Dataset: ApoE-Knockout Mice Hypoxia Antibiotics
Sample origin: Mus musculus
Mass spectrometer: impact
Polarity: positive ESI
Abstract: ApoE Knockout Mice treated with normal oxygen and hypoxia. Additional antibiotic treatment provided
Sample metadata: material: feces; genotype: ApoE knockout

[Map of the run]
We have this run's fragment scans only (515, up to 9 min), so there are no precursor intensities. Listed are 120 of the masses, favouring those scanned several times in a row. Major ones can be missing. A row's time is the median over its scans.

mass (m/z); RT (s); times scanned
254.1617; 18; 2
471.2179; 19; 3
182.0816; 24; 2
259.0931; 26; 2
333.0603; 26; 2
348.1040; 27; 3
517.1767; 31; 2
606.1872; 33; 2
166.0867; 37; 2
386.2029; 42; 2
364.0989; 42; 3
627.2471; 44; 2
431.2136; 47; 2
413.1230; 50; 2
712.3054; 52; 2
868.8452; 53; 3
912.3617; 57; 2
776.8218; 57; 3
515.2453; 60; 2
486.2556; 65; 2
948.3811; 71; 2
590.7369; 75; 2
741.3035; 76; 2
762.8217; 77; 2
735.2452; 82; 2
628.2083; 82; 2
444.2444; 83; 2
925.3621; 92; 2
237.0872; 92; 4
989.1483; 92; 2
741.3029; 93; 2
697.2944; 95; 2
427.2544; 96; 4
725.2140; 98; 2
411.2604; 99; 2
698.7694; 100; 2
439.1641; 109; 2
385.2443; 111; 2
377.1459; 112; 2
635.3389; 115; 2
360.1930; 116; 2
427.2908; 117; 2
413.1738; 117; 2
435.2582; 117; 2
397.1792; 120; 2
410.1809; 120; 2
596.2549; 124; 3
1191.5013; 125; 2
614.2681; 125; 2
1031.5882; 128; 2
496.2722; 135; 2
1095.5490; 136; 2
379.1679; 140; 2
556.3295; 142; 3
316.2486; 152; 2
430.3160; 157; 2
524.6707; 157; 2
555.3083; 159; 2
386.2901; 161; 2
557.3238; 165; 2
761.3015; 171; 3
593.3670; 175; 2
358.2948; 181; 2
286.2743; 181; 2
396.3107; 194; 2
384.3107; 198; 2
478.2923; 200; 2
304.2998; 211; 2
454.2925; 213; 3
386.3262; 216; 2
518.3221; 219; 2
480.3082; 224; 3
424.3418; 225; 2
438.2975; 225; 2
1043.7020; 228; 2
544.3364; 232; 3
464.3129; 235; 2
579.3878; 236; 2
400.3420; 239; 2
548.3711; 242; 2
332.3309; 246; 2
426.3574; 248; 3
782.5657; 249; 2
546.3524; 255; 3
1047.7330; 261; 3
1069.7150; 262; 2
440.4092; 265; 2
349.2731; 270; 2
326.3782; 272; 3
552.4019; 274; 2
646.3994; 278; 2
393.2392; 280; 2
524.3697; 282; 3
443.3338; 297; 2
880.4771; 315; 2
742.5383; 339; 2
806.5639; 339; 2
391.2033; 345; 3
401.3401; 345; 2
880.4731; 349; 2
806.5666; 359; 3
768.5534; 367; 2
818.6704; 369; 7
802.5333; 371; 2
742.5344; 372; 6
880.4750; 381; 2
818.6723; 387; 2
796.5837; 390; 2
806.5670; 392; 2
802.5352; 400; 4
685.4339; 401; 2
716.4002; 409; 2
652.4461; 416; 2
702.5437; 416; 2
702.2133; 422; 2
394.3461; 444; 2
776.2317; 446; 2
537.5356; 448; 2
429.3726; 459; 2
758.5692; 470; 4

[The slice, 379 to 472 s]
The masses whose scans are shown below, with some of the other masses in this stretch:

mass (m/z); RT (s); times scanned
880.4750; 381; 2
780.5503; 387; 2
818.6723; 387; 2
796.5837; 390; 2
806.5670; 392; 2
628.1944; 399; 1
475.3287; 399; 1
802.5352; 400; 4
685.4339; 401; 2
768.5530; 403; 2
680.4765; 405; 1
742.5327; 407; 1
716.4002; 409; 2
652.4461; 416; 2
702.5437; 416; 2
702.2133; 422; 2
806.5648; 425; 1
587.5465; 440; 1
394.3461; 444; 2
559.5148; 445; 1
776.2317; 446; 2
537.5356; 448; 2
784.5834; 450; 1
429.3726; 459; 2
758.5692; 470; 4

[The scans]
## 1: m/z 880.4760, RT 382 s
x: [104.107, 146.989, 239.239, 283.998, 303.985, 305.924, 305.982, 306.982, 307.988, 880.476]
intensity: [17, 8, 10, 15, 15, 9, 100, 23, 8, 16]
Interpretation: By mass alone: 104.107 C5H14NO+. Possible markers: 104.107 (choline).

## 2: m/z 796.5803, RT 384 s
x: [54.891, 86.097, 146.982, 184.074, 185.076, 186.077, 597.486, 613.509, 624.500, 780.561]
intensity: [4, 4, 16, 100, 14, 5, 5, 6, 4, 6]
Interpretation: Ion C45H83NO8P+, likely [M+H]+ of C45H82NO8P; structure open. A better scan would help confirm this. Confidence 0.90.
Peak assignments: m/z 86.097 C5H12N+; m/z 184.074 C5H15NO4P+

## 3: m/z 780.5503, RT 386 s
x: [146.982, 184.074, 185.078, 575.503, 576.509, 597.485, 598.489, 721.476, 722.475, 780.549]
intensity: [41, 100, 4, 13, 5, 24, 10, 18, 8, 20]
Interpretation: Best ion formula, uncertain: C42H80NNaO8P+. Confidence 0.62.
Peak assignments: m/z 146.982 C2H5NaO4P+; m/z 721.476 C39H71NaO8P+ (loss of C3H9N); m/z 722.475 C38H70NNaO8P+ (loss of C4H10); m/z 780.549 precursor

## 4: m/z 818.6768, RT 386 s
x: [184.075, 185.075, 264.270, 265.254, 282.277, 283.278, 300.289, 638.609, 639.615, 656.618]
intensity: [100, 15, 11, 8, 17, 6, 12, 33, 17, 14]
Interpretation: Best ion formula, uncertain: C45H93N3O7P+. A better scan would help confirm this.

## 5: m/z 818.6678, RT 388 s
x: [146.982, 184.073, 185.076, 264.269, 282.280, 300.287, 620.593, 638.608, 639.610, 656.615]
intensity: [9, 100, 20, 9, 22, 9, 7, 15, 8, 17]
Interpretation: Precursor loses C6H10O5 to 656.615, C6H12O6 to 638.608.

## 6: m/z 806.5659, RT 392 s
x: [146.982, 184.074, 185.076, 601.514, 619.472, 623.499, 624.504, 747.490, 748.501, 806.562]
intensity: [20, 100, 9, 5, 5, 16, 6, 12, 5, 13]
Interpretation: Ion C46H81NO8P+, likely [M+H]+ of C46H80NO8P; structure open. Confidence 0.92. Class: Glycerophospholipids.
Peak assignments: m/z 184.074 C5H15NO4P+; m/z 619.472 C34H68O7P+; m/z 623.499 C34H72O7P+; m/z 806.562 precursor

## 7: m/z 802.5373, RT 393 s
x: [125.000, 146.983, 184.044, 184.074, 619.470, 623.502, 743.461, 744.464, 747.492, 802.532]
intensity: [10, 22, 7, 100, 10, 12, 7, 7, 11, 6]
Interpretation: Probably PC 38:8, C46H76NO8P, as [M+H]+. Confidence 0.84.
Peak assignments: m/z 125.000 C2H6O4P+; m/z 184.074 C5H15NO4P+; m/z 743.461 C43H68O8P+ (loss of C3H9N); m/z 744.464 C42H67NO8P+ (loss of C4H10); m/z 747.492 C43H72O8P+ (loss of C3H5N); m/z 802.532 precursor

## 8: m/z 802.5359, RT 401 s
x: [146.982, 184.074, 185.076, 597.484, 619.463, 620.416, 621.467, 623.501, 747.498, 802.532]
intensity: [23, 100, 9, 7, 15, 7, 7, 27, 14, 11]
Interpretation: Ion C46H77NO8P+, likely [M+H]+ of C46H76NO8P; structure open. Confidence 0.79. Class: Glycerophospholipids.
Peak assignments: m/z 184.074 C5H15NO4P+; m/z 597.484 C32H70O7P+; m/z 747.498 C43H72O8P+ (loss of C3H5N); m/z 802.532 precursor

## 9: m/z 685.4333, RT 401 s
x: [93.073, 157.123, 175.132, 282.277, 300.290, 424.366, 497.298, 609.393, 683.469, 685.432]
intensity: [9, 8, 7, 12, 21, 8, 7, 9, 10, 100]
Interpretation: Best ion formula, uncertain: C42H63NaO4P+. Another ion of the same compound would help confirm this.

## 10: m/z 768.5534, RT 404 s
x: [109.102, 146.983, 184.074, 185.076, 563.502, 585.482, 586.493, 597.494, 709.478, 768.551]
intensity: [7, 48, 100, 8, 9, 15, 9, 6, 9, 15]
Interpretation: Best ion formula, uncertain: C43H79NO8P+. Confidence 0.52.
Peak assignments: m/z 109.102 C8H13+; m/z 146.983 C4H4O4P+; m/z 184.074 C5H15NO4P+; m/z 563.502 C36H67O4+; m/z 586.493 C34H69NO4P+; m/z 709.478 C40H70O8P+ (loss of C3H9N); m/z 768.551 precursor

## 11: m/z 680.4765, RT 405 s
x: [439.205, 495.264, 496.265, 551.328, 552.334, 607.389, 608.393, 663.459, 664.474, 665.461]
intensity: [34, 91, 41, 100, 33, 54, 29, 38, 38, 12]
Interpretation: Tentatively Tris(2,4-di-tert-butylphenyl)phosphate, CC(C)(C)c1ccc(OP(=O)(Oc2ccc(C(C)(C)C)cc2C(C)(C)C)Oc2ccc(C(C)(C)C)cc2C(C)(C)C)c(C(C)(C)C)c1 or a related isomer (C42H63O4P, [M+NH4]+). Confidence 0.59.
Candidates for C42H63O4P [M+NH4]+, with the chance of each: Tris(2,4-di-tert-butylphenyl)phosphate, CC(C)(C)c1ccc(OP(=O)(Oc2ccc(C(C)(C)C)cc2C(C)(C)C)Oc2ccc(C(C)(C)C)cc2C(C)(C)C)c(C(C)(C)C)c1, p=0.35; something else, p=0.65
Peak assignments: m/z 439.205 C26H32O4P+; m/z 495.264 C30H40O4P+; m/z 551.328 C34H48O4P+; m/z 607.389 C38H56O4P+ (loss of C4H11N)

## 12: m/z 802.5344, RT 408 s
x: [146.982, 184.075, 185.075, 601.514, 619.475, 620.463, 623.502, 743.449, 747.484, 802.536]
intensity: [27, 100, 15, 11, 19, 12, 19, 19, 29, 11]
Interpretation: Ion C46H77NO8P+, likely [M+H]+ of C46H76NO8P; structure open. Confidence 0.76.
Peak assignments: m/z 184.075 C12H10NO+; m/z 620.463 C33H67NO7P+; m/z 747.484 C42H70NO8P+•; m/z 802.536 precursor

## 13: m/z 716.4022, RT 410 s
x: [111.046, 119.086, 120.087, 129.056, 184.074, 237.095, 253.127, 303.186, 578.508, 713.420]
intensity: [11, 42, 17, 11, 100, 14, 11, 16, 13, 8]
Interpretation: By mass alone: 119.086 C9H11+.

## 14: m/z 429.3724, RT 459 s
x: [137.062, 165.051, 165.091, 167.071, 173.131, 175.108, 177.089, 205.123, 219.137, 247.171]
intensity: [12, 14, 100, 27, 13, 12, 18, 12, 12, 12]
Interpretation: The ion is C29H49O2+. Confidence 0.96.
Peak assignments: m/z 165.091 C10H13O2+; m/z 205.123 C13H17O2+; m/z 219.137 C14H19O2+; m/z 247.171 C16H23O2+

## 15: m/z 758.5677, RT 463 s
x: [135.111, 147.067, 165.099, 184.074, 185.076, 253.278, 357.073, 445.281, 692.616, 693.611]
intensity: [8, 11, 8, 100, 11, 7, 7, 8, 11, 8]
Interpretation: Level 3: PC 34:2 | C42H80NO8P | [M+H]+. Sum composition; the individual chains are not resolved.
Peak assignments: m/z 147.067 C9H9NO+•; m/z 184.074 C5H15NO4P+

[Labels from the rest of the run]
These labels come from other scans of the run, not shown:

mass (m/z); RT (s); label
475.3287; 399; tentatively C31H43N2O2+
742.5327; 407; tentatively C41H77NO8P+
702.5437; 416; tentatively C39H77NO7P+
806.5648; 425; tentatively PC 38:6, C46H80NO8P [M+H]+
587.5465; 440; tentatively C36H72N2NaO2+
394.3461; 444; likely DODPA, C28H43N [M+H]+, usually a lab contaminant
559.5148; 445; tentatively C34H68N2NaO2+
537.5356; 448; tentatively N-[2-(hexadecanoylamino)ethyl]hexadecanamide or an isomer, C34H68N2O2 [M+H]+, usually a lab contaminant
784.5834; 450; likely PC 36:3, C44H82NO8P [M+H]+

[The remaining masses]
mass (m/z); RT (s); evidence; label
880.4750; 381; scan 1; unlabelled
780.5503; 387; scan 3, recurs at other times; tentatively C42H80NNaO8P+ (perhaps background, or a peak's tail)
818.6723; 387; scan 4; tentatively C45H93N3O7P+
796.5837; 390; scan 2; probably C45H82NO8P [M+H]+
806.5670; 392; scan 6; probably C46H80NO8P [M+H]+
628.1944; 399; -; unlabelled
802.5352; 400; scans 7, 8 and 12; likely PC 38:8, C46H76NO8P [M+H]+
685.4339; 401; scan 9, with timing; probably [M+Na]+ of the molecule that gives 680.4765 (tentatively Tris(2,4-di-tert-butylphenyl)phosphate or an isomer), usually a lab contaminant
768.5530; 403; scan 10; tentatively C43H79NO8P+
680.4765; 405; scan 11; tentatively Tris(2,4-di-tert-butylphenyl)phosphate or an isomer, C42H63O4P [M+NH4]+, usually a lab contaminant
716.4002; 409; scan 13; unlabelled
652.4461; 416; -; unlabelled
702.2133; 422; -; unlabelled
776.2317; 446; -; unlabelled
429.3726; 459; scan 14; C29H49O2+
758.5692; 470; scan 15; PC 34:2, C42H80NO8P [M+H]+

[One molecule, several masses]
- At 405 s, 2 masses probably come from one molecule, tentatively Tris(2,4-di-tert-butylphenyl)phosphate or an isomer (C42H63O4P), usually a lab contaminant: 680.4765 [M+NH4]+ and 685.4339 [M+Na]+.